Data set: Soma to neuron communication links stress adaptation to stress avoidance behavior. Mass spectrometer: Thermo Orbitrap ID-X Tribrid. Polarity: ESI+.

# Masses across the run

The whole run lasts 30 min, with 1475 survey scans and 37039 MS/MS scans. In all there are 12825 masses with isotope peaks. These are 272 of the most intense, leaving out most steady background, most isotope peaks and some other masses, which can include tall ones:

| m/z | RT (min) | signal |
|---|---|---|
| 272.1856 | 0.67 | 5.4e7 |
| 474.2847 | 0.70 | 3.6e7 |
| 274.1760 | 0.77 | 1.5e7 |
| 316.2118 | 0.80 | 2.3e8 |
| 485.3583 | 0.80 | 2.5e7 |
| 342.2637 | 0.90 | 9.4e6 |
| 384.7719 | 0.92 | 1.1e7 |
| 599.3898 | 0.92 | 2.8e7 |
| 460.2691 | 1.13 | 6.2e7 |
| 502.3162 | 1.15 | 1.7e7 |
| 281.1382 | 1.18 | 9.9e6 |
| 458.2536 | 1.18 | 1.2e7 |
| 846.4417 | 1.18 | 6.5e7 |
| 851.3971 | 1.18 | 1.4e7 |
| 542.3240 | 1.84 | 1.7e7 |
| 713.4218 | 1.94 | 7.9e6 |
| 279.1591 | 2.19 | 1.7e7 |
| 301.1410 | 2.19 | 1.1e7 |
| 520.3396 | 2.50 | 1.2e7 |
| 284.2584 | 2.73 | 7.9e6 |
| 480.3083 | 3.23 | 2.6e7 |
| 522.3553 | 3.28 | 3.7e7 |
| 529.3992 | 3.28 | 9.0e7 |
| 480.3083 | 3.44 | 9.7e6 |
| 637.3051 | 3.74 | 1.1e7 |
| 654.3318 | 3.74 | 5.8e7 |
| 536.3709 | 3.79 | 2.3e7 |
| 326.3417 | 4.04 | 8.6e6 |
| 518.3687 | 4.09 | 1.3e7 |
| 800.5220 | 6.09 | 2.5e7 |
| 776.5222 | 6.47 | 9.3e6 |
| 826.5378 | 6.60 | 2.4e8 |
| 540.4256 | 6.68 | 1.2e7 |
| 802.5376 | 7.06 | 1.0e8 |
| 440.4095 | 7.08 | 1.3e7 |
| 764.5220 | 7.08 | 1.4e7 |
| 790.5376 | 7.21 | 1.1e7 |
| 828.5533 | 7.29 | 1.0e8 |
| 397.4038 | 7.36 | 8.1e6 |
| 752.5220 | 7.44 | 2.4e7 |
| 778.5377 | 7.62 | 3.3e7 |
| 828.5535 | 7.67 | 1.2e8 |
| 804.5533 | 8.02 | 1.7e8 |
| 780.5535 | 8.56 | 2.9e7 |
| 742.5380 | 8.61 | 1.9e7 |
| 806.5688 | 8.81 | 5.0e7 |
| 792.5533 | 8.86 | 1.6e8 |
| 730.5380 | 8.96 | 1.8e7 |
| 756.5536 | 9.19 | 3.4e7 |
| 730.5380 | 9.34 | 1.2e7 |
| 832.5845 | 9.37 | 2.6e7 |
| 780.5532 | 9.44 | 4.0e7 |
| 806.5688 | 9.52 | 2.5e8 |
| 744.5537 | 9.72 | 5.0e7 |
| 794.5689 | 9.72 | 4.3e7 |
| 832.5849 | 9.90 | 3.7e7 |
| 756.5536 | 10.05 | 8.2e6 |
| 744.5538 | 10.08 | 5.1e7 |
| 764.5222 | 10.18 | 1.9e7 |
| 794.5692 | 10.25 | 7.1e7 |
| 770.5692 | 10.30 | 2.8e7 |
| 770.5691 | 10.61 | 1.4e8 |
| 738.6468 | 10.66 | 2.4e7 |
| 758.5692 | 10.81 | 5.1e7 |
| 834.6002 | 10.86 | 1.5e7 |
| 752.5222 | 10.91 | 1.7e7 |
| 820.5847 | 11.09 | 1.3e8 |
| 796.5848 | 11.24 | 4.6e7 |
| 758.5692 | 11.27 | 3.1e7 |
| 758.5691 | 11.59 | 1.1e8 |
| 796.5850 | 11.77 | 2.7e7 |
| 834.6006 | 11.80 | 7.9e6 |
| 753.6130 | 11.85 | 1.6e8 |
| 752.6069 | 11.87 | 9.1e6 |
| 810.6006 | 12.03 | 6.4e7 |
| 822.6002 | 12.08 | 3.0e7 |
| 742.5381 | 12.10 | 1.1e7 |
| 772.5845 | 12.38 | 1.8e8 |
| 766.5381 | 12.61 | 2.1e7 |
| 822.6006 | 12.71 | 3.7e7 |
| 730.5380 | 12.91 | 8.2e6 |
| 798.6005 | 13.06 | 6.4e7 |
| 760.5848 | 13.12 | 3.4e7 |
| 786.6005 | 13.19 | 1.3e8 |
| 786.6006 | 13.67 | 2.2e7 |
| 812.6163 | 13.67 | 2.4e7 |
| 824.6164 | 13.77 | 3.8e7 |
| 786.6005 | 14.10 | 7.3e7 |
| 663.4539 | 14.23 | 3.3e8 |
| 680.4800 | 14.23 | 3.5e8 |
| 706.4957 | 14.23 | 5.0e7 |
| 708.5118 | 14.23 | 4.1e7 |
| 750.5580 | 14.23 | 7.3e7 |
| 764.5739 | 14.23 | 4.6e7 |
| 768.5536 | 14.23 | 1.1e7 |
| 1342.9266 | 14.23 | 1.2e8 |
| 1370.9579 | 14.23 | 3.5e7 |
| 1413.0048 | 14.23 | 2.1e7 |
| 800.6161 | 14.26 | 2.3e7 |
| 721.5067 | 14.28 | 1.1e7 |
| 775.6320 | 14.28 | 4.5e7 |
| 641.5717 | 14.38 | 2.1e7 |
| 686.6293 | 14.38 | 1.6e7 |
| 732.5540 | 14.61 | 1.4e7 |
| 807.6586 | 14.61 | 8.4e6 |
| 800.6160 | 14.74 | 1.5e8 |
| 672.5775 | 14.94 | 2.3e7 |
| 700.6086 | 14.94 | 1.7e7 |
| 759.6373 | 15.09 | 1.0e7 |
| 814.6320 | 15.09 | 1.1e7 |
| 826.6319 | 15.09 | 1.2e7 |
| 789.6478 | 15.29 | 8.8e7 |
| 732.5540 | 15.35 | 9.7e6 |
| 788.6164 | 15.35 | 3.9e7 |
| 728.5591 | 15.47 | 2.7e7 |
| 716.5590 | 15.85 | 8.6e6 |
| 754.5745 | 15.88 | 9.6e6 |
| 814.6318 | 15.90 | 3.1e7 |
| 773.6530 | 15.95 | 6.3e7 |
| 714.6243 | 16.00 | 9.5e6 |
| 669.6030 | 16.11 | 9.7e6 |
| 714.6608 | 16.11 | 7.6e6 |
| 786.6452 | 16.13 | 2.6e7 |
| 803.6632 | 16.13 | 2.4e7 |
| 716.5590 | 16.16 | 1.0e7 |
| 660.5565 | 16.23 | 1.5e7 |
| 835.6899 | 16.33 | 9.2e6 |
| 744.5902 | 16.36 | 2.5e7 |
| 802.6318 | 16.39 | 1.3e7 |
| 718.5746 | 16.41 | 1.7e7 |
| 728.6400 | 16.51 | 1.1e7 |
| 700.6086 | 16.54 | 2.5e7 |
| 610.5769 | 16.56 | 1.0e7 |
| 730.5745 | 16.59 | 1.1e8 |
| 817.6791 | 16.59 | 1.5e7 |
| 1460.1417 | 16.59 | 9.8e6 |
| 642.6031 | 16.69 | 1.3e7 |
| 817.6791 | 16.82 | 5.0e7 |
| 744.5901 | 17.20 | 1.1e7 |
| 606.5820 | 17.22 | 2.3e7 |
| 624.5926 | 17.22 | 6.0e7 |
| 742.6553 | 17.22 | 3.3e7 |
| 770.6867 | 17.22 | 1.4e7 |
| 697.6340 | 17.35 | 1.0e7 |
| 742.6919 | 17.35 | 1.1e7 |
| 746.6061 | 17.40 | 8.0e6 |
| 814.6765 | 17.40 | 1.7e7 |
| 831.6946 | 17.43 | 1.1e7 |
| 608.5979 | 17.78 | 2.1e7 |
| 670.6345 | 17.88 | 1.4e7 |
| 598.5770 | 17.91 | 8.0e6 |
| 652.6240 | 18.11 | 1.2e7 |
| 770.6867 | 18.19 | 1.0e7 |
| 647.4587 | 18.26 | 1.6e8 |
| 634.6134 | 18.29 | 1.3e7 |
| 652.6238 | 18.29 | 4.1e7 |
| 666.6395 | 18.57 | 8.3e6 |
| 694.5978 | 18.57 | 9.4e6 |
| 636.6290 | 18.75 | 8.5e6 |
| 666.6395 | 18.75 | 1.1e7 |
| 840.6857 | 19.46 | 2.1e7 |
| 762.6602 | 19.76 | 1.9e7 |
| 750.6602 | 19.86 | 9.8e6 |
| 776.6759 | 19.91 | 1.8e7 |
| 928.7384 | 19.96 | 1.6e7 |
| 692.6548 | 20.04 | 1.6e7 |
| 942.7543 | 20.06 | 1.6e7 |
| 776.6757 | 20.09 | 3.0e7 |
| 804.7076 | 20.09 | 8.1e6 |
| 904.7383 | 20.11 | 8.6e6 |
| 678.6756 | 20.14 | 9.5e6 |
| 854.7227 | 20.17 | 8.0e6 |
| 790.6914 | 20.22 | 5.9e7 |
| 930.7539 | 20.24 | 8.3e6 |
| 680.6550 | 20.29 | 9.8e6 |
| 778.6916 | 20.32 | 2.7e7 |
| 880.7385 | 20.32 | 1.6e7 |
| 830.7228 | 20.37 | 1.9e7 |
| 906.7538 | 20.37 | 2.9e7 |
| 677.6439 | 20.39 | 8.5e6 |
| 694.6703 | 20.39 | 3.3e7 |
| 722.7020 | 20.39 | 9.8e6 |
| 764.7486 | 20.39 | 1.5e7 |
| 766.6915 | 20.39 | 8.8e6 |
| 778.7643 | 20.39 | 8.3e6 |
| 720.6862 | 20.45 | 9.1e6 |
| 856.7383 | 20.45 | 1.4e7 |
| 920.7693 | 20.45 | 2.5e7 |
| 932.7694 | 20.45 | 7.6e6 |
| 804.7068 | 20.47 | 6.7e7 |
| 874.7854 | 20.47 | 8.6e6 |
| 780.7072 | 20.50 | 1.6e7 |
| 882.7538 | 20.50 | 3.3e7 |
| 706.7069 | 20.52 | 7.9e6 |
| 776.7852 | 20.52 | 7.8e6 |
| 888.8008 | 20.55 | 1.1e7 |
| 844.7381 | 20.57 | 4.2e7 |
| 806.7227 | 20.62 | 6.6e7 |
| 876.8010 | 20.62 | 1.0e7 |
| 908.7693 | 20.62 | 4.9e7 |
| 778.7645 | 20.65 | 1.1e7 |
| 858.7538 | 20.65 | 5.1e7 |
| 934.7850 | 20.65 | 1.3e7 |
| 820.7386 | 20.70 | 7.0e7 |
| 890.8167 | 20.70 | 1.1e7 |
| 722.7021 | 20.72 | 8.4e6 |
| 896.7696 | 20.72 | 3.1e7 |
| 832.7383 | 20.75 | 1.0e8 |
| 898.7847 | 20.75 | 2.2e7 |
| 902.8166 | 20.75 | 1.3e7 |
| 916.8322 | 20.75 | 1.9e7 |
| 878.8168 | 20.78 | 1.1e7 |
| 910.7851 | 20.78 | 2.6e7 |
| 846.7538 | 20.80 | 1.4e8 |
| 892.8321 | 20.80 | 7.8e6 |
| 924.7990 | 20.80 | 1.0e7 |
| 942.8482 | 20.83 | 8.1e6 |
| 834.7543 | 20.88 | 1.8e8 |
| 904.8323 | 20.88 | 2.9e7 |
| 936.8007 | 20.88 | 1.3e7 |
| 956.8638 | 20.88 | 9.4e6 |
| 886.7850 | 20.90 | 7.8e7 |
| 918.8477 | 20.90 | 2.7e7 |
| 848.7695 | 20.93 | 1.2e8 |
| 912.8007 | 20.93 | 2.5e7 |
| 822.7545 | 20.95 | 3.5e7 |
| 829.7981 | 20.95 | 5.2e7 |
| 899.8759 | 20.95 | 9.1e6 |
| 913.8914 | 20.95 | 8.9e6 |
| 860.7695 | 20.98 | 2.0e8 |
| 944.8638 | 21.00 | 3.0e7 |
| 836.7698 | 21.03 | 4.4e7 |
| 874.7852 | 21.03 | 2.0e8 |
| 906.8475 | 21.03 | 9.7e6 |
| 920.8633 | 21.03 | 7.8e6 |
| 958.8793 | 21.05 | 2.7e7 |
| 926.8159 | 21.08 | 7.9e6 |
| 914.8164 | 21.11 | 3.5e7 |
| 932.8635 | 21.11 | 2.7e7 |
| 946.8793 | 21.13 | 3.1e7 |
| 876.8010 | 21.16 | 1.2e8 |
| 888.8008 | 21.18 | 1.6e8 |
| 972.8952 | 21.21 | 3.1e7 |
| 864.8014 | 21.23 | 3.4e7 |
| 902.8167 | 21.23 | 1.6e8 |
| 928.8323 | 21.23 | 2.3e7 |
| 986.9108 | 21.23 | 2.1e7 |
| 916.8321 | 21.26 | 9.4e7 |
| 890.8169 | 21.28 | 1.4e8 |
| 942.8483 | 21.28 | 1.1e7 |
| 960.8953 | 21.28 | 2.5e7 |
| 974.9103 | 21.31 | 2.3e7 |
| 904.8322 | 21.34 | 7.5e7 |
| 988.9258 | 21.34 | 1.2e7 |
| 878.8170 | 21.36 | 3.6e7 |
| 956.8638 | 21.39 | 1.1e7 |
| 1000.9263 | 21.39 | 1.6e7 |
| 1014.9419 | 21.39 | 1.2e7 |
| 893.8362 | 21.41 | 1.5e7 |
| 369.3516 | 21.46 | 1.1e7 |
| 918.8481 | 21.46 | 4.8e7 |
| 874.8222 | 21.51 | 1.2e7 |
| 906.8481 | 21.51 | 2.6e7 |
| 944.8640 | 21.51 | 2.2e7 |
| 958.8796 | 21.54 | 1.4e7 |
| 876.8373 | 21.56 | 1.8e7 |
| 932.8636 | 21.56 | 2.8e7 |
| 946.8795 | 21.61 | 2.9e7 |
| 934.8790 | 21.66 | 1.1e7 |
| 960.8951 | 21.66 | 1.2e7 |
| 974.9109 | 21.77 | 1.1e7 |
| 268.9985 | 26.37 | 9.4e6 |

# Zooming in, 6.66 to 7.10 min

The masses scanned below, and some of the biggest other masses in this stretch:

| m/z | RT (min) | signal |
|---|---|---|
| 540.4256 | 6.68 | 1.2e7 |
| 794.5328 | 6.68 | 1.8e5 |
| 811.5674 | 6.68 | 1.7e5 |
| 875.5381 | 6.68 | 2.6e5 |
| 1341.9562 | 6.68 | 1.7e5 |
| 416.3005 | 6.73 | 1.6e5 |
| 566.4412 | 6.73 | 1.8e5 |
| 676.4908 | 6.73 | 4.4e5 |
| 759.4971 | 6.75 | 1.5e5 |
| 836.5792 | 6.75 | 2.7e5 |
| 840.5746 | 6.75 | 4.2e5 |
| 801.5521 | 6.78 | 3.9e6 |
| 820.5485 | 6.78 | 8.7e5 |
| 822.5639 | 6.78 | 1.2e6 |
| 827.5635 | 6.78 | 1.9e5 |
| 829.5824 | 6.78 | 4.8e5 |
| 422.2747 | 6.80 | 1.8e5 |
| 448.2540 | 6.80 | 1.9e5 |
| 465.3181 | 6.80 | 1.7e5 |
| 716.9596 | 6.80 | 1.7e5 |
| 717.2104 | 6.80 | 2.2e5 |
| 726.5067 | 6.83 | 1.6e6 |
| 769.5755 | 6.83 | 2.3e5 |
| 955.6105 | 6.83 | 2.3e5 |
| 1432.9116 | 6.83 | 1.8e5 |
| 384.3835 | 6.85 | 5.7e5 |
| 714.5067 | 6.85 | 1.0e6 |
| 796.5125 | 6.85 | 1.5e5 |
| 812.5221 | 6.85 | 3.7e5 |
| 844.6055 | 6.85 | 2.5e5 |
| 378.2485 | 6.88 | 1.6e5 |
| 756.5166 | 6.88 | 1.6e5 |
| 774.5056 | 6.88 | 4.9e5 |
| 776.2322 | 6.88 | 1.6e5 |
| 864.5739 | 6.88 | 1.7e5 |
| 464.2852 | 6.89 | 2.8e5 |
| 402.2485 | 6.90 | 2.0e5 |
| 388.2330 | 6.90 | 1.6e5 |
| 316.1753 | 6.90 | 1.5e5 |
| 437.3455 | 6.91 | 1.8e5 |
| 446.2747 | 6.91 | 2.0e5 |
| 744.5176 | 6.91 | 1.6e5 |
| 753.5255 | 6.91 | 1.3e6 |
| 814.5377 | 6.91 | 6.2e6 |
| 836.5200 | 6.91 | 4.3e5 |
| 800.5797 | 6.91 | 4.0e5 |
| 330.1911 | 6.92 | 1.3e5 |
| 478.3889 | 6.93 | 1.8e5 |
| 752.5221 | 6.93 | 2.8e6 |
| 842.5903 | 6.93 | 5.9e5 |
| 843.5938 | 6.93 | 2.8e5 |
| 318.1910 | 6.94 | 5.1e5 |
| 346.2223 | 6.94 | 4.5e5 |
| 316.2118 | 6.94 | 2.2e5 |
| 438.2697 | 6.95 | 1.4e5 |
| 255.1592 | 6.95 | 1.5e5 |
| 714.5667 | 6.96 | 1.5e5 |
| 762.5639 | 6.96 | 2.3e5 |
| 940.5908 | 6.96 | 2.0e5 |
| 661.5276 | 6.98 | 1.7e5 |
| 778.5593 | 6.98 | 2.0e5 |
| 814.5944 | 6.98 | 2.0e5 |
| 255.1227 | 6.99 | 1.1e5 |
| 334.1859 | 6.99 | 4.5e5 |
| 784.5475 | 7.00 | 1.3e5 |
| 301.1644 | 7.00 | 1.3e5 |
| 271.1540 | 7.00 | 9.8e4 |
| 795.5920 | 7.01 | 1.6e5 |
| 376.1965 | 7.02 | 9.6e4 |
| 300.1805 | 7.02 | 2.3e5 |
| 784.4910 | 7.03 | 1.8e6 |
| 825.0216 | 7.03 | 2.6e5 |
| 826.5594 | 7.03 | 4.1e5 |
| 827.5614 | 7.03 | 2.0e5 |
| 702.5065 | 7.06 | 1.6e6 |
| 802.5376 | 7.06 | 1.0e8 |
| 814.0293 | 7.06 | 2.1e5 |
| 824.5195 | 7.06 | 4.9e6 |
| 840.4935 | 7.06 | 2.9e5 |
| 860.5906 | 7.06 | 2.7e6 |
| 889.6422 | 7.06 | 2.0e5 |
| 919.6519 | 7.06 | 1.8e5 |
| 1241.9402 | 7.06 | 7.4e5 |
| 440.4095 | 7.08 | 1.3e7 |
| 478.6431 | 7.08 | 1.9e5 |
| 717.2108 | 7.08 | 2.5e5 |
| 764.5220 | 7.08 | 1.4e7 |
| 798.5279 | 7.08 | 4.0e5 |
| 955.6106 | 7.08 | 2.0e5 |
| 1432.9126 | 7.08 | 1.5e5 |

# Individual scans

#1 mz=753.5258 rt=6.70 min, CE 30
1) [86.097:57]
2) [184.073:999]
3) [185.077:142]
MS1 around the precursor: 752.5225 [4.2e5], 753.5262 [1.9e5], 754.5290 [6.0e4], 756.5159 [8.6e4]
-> Tentatively the lipid PC 34:5 (C42H74NO8P, [M+H]+). The selected precursor is its M+1 isotope peak.

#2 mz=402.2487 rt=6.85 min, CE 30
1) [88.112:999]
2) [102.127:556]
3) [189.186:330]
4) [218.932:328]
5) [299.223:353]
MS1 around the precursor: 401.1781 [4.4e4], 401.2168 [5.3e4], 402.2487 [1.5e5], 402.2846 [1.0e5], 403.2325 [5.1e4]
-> Best ion formula, uncertain: C20H36NO7+. Another ion of the same compound would help confirm this. The spectrum may be mixed.
Fragment ions: 88.112 C5H14N+; 102.127 C6H16N+

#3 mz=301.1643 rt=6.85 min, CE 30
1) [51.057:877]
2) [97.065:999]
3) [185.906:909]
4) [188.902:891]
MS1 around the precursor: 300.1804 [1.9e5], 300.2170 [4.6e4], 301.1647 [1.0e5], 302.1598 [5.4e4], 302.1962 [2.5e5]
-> Best ion formula, uncertain: C15H25O6+. Another ion of the same compound would help confirm this. Some main peaks are unassigned, so the spectrum may be mixed.

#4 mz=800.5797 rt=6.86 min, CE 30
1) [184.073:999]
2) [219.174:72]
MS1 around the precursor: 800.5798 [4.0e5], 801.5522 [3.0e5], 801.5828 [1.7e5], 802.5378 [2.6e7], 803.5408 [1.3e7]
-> Best ion formula, uncertain: C44H83NO9P+. Likely class: Glycerophospholipids.
Fragment ions: 184.073 C5H15NO4P+; 219.174 C15H23O+

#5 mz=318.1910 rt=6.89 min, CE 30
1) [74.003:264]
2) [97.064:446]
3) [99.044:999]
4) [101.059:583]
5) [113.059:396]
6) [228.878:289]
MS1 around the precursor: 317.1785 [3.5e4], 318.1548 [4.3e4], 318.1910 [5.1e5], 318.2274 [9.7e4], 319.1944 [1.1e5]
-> Best ion formula, uncertain: C15H28NO6+.
Fragment ions: 97.064 C6H9O+; 99.044 C5H7O2+; 101.059 C5H9O2+; 113.059 C6H9O2+

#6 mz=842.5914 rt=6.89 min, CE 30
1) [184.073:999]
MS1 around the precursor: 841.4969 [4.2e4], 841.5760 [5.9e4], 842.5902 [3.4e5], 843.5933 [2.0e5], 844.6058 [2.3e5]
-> C46H85NO10P+; most likely C46H84NO10P as [M+H]+. No structure assigned. Likely class: Glycerophospholipids.
Fragment ions: 184.073 C5H15NO4P+

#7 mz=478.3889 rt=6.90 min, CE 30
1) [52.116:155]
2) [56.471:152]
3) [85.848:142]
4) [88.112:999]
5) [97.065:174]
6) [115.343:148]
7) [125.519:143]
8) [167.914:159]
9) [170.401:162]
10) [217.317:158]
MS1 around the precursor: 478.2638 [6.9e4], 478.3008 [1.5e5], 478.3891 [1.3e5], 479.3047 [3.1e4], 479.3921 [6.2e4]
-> Best ion formula, uncertain: C29H52NO4+. Some main peaks are unassigned, so the spectrum may be mixed. The spectrum may be mixed.

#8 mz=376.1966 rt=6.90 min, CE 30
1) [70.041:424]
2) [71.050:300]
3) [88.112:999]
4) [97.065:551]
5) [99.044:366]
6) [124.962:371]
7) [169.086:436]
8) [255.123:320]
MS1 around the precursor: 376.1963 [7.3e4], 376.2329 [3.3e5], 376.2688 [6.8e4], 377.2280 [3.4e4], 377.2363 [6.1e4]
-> Best ion formula, uncertain: C17H30NO8+. This scan alone may not settle the call. The spectrum may be mixed.
Fragment ions: 97.065 C6H9O+; 99.044 C5H7O2+; 169.086 C9H13O3+; 255.123 C13H19O5+ loss of C4H11NO3

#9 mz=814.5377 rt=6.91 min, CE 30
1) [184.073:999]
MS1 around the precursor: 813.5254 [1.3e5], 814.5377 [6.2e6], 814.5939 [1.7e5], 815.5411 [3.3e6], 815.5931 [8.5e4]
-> Best ion formula, uncertain: C47H77NO8P+.
Fragment ions: 184.073 C5H15NO4P+

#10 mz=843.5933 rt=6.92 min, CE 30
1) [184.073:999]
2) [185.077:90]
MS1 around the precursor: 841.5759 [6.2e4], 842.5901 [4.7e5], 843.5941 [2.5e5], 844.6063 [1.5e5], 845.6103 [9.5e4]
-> Tentatively the lipid PC 38:4;O2 (C46H84NO10P, [M+H]+). The selected precursor is its M+1 isotope peak.

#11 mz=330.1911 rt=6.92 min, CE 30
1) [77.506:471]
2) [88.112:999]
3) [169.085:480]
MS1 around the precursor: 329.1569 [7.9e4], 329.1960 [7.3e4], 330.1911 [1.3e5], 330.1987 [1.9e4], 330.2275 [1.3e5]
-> Best ion formula, uncertain: C16H28NO6+. The spectrum may be mixed.
Fragment ions: 88.112 C5H14N+; 169.085 C9H13O3+ loss of C7H15NO3

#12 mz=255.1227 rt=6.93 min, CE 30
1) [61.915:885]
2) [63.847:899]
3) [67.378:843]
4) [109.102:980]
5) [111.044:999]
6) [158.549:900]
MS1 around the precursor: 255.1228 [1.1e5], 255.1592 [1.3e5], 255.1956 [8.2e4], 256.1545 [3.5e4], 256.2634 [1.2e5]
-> Composition C13H19O5+; not identified further. This scan alone may not settle the call. Some main peaks are unassigned, so the spectrum may be mixed. The spectrum may be mixed.

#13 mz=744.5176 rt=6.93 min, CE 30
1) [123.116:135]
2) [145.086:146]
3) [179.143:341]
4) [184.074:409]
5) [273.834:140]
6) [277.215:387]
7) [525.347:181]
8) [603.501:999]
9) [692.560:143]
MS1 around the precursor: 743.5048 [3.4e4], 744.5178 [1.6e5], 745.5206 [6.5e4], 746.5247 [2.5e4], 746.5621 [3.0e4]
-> Best ion formula, uncertain: C40H75NO9P+.

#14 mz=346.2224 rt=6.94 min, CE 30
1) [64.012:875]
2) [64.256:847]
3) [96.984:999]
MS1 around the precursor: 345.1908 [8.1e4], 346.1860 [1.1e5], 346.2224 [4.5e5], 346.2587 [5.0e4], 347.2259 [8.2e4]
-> Composition C17H32NO6+; not identified further. This scan alone may not settle the call. Some main peaks are unassigned, so the spectrum may be mixed.

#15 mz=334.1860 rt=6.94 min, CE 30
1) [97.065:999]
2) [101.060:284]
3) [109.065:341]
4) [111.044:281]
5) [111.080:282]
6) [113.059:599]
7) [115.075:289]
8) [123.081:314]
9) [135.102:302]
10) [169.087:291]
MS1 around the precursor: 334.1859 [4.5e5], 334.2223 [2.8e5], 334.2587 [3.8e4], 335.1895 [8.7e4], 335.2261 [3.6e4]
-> C15H28NO7+; most likely C15H24O7 as [M+NH4]+. No structure assigned.
Fragment ions: 97.065 C6H9O+; 101.060 C5H9O2+; 109.065 C7H9O+; 111.044 C6H7O2+; 111.080 C7H11O+; 113.059 C6H9O2+; 115.075 C6H11O2+; 123.081 C8H11O+; 135.102 C6H15O3+ loss of C9H13NO4

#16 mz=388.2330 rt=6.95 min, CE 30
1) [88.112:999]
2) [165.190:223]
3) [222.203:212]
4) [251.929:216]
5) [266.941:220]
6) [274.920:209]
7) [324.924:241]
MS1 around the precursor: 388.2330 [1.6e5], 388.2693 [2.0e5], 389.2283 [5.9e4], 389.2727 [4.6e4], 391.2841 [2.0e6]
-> Best ion formula, uncertain: C19H34NO7+. This scan alone may not settle the call. The spectrum may be mixed.

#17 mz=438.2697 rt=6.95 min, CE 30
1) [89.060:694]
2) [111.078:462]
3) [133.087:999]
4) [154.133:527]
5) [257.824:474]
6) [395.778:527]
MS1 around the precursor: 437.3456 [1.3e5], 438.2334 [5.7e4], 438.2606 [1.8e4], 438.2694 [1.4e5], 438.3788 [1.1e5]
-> Best ion formula, uncertain: C20H40NO9+. This spectrum alone may not be enough to confirm it. Some main peaks are unassigned, so the spectrum may be mixed. The spectrum may be mixed.

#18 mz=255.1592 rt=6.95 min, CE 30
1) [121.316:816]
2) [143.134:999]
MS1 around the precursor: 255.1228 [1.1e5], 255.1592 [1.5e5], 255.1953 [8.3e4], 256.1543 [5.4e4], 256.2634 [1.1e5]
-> Best ion formula, uncertain: C14H23O4+. This scan alone may not settle the call. Some main peaks are unassigned, so the spectrum may be mixed. The spectrum may be mixed.

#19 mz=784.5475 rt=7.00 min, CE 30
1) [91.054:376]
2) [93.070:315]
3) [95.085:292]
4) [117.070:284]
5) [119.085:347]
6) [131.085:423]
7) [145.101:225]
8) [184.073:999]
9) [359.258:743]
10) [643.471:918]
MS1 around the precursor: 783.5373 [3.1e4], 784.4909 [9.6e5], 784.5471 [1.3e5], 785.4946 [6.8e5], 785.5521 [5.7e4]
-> Best ion formula, uncertain: C41H80NNaO9P+. Another ion of the same compound would help confirm this. The spectrum may be mixed.
Fragment ions: 91.054 C7H7+; 93.070 C7H9+; 95.085 C7H11+; 117.070 C9H9+; 119.085 C9H11+; 131.085 C10H11+; 145.101 C11H13+; 359.258 C23H35O3+; 643.471 C39H66NO4P+•

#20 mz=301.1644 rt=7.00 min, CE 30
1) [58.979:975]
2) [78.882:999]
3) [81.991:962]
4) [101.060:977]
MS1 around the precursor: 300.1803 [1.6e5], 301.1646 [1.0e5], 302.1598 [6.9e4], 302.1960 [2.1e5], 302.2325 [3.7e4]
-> Best ion formula, uncertain: C15H25O6+. Another ion of the same compound would help confirm this. Some main peaks are unassigned, so the spectrum may be mixed.

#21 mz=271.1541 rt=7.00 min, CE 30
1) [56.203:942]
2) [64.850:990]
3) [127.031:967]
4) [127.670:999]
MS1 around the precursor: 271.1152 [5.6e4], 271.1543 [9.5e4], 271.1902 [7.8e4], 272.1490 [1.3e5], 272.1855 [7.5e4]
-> Best ion formula, uncertain: C14H23O5+. Another ion of the same compound would help confirm this. Some main peaks are unassigned, so the spectrum may be mixed. The spectrum may be mixed.

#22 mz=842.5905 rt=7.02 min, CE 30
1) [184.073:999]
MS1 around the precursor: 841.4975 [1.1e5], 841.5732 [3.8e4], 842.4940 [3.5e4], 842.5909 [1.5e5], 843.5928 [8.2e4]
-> Best ion formula, uncertain: C46H85NO10P+. Likely class: Glycerophospholipids.
Fragment ions: 184.073 C5H15NO4P+

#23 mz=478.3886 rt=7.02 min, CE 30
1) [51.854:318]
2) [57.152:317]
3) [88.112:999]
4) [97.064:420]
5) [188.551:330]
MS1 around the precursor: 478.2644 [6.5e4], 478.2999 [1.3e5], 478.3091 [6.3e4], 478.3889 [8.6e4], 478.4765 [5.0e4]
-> Best ion formula, uncertain: C29H52NO4+. This scan alone may not settle the call. The spectrum may be mixed.
Fragment ions: 88.112 C5H14N+; 97.064 C6H9O+

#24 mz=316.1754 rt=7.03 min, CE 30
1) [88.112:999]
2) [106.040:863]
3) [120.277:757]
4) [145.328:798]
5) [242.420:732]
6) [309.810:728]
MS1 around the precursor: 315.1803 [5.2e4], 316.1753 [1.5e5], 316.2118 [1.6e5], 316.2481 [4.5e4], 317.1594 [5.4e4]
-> Best ion formula, uncertain: C15H26NO6+. This scan alone may not settle the call. Some main peaks are unassigned, so the spectrum may be mixed. The spectrum may be mixed.

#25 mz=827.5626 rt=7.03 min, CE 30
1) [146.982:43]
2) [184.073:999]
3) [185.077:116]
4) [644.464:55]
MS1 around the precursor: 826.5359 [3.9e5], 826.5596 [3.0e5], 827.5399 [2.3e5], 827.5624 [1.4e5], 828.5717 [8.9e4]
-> Composition C45H81NO10P+; not identified further. Likely class: Glycerophospholipids. The selected precursor is its M+1 isotope peak. The spectrum may be mixed.

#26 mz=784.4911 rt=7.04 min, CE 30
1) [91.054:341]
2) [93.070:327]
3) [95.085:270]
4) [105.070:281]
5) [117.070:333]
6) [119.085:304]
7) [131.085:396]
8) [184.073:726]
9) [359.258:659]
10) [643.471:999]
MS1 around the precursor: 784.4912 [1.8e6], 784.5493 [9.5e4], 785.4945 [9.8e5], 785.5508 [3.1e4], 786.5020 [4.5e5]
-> Composition C45H71NO8P+; not identified further. Likely class: Glycerophospholipids.
Fragment ions: 91.054 C7H7+; 93.070 C7H9+; 95.085 C7H11+; 105.070 C8H9+; 117.070 C9H9+; 119.085 C9H11+; 131.085 C10H11+; 184.073 C5H15NO4P+; 359.258 C23H35O3+; 643.471 C43H63O4+ loss of C2H8NO4P

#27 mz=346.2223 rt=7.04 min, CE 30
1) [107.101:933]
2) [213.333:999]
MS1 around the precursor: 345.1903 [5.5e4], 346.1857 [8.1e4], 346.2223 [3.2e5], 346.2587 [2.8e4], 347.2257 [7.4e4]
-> Best ion formula, uncertain: C17H32NO6+. This scan alone may not settle the call. Some main peaks are unassigned, so the spectrum may be mixed.

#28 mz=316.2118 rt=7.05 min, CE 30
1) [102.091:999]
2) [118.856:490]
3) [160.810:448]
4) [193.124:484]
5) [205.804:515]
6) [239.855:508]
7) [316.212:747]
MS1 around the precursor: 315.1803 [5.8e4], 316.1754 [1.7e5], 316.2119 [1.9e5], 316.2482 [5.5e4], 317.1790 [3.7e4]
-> Best ion formula, uncertain: C16H30NO5+. This scan alone may not settle the call. Some main peaks are unassigned, so the spectrum may be mixed. The spectrum may be mixed.

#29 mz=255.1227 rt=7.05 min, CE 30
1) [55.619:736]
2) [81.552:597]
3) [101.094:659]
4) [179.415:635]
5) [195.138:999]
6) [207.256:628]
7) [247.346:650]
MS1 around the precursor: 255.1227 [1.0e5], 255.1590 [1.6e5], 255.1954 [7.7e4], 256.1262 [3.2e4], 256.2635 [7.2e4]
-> Best ion formula, uncertain: C13H19O5+. This scan alone may not settle the call. Some main peaks are unassigned, so the spectrum may be mixed. The spectrum may be mixed.

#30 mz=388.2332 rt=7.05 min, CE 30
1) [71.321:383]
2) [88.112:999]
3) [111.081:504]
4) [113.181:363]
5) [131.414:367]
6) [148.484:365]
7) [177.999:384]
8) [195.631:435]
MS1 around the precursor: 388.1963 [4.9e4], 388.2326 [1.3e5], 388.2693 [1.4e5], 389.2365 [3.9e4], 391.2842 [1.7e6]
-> Best ion formula, uncertain: C19H34NO7+. This scan alone may not settle the call. Some main peaks are unassigned, so the spectrum may be mixed. The spectrum may be mixed.

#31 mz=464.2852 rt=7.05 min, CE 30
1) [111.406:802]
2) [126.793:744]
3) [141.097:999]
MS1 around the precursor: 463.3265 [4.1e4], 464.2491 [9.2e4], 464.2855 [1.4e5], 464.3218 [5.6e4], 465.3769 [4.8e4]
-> Best ion formula, uncertain: C22H42NO9+. Another ion of the same compound would help confirm this. Some main peaks are unassigned, so the spectrum may be mixed. The spectrum may be mixed.

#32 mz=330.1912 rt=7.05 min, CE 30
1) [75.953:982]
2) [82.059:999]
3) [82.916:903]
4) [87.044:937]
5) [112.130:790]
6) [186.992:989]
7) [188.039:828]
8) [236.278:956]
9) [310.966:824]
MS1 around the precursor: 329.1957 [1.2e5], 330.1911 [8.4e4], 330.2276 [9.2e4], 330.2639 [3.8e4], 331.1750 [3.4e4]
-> Best ion formula, uncertain: C16H28NO6+. Some main peaks are unassigned, so the spectrum may be mixed. The spectrum may be mixed.

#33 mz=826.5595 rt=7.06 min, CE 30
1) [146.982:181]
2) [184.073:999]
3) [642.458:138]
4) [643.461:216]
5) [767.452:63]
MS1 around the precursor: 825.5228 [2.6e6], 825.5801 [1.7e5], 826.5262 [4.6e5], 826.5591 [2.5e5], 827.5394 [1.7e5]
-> Composition C45H81NO10P+; not identified further. Likely class: Glycerophospholipids.
Fragment ions: 184.073 C5H15NO4P+
Candidates for C45H80NO10P [M+H]+, with the chance of each: CCCCCCCCCCCCCCCCC(=O)OC(COC(=O)CCCC=CCC1C=CC(=O)C1C=CC(O)CCCCC)COP(=O)([O-])OCC[N+](C)(C)C (11%); CCCCCCCCCCCCCCCCC(=O)OCC(COP(=O)([O-])OCC[N+](C)(C)C)OC(=O)CCCC=CCC1C=CC(=O)C1C=CC(O)CCCCC (7%); other (82%)

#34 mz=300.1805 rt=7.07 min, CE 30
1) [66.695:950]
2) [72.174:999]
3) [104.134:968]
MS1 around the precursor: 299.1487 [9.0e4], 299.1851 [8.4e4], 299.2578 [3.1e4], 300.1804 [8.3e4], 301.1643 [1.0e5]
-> Best ion formula, uncertain: C15H26NO5+. This scan alone may not settle the call. Some main peaks are unassigned, so the spectrum may be mixed.

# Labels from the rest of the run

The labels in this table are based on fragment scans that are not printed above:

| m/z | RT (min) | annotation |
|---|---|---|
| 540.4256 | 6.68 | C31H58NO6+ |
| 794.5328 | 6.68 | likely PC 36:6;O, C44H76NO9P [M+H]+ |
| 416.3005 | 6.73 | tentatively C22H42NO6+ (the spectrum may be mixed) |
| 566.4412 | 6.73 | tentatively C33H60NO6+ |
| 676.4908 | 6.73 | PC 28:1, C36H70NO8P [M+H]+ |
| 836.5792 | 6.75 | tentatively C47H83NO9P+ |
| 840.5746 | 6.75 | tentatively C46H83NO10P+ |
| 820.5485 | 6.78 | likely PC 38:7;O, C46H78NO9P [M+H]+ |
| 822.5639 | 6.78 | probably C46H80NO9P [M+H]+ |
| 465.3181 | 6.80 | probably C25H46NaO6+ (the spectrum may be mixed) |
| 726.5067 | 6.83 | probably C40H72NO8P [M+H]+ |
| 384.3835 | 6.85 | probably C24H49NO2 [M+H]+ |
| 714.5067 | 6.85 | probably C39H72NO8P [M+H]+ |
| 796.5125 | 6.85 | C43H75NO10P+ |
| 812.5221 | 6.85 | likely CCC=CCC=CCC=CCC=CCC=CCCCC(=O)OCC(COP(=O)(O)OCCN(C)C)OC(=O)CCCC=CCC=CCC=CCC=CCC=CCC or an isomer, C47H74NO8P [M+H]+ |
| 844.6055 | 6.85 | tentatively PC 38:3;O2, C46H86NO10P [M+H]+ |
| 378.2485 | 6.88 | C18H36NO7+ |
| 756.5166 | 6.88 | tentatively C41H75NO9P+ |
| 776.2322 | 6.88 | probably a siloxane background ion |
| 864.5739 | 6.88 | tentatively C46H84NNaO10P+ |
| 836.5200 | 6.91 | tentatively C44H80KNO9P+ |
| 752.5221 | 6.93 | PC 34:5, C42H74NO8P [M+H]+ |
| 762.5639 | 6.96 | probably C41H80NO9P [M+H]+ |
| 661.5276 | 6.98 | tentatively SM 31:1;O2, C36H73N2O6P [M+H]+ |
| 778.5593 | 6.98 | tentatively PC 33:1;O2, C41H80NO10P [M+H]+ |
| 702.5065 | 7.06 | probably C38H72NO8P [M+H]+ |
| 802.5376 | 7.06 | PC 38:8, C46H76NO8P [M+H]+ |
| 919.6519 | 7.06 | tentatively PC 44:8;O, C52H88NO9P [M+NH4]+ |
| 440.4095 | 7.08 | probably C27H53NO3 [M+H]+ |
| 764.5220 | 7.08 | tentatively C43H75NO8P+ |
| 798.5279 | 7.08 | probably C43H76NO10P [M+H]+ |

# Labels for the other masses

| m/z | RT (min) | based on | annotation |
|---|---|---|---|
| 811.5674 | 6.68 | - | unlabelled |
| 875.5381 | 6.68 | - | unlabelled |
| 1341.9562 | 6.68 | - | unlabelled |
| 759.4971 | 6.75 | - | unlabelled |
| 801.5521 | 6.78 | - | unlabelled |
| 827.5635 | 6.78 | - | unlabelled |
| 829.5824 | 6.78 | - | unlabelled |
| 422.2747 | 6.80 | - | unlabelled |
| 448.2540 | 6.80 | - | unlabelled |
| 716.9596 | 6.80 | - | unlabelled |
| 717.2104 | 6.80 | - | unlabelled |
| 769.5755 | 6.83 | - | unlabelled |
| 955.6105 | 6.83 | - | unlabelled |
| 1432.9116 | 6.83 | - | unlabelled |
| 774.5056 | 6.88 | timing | probably [M+Na]+ of the molecule that gives 752.5221 (PC 34:5) |
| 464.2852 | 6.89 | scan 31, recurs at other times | tentatively C22H42NO9+ (the spectrum may be mixed) (perhaps background, or a peak's tail) |
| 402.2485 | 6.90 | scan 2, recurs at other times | tentatively C20H36NO7+ (the spectrum may be mixed) (perhaps background, or a peak's tail) |
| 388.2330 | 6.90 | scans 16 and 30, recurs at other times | tentatively C19H34NO7+ (the spectrum may be mixed) (perhaps background, or a peak's tail) |
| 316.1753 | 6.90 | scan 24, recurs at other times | tentatively C15H26NO6+ (the spectrum may be mixed) (perhaps background, or a peak's tail) |
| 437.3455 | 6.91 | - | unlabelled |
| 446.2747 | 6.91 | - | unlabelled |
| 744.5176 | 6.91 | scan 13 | tentatively C40H75NO9P+ |
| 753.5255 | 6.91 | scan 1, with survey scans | probably an isotope peak of 752.5221 |
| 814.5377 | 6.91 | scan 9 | tentatively C47H77NO8P+ |
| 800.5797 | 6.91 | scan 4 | tentatively C44H83NO9P+ |
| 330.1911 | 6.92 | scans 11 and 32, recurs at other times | tentatively C16H28NO6+ (the spectrum may be mixed) (perhaps background, or a peak's tail) |
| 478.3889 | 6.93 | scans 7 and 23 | tentatively C29H52NO4+ (the spectrum may be mixed) |
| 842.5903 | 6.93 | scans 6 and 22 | probably C46H84NO10P [M+H]+ |
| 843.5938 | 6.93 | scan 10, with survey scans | probably an isotope peak of 842.5903 |
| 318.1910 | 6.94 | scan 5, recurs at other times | tentatively C15H28NO6+ (perhaps background, or a peak's tail) |
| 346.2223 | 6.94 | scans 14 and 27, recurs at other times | probably C17H32NO6+ (the spectrum may be mixed) (perhaps background, or a peak's tail) |
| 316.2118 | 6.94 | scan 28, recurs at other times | tentatively C16H30NO5+ (the spectrum may be mixed) (perhaps background, or a peak's tail) |
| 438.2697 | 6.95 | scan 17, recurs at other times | tentatively C20H40NO9+ (the spectrum may be mixed) (perhaps background, or a peak's tail) |
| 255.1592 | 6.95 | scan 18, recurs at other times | tentatively C14H23O4+ (the spectrum may be mixed) (perhaps background, or a peak's tail) |
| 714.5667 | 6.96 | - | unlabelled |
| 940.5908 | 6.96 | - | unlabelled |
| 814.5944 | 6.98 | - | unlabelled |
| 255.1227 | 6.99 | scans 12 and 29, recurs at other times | probably C13H19O5+ (the spectrum may be mixed) (perhaps background, or a peak's tail) |
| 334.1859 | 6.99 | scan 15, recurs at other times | probably C15H24O7 [M+NH4]+ (perhaps background, or a peak's tail) |
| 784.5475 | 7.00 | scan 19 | tentatively C41H80NNaO9P+ (the spectrum may be mixed) |
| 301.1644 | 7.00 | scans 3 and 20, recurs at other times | tentatively C15H25O6+ (the spectrum may be mixed) (perhaps background, or a peak's tail) |
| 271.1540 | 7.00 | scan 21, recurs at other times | tentatively C14H23O5+ (the spectrum may be mixed) (perhaps background, or a peak's tail) |
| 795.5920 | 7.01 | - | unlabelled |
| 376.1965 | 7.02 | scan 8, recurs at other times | tentatively C17H30NO8+ (the spectrum may be mixed) (perhaps background, or a peak's tail) |
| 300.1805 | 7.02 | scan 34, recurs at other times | tentatively C15H26NO5+ (the spectrum may be mixed) (perhaps background, or a peak's tail) |
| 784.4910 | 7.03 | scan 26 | C45H71NO8P+ |
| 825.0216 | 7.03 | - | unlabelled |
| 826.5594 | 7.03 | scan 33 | C45H81NO10P+ |
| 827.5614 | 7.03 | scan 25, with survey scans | probably an isotope peak of 826.5594 |
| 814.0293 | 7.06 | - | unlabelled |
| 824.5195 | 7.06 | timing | probably [M+Na]+ of the molecule that gives 802.5376 (PC 38:8) |
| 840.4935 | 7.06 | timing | probably [M+K]+ of the molecule that gives 802.5376 (PC 38:8) |
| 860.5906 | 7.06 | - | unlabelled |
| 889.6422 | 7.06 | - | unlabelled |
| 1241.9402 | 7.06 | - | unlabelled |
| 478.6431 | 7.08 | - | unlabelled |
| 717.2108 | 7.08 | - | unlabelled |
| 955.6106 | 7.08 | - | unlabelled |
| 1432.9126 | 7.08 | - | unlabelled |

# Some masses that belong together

- At 6.93 min, 2 masses probably come from one molecule, PC 34:5 (C42H74NO8P): 752.5221 [M+H]+ and 774.5056 [M+Na]+.
- At 7.06 min, 3 masses probably come from one molecule, PC 38:8 (C46H76NO8P): 802.5376 [M+H]+, 824.5195 [M+Na]+ and 840.4935 [M+K]+.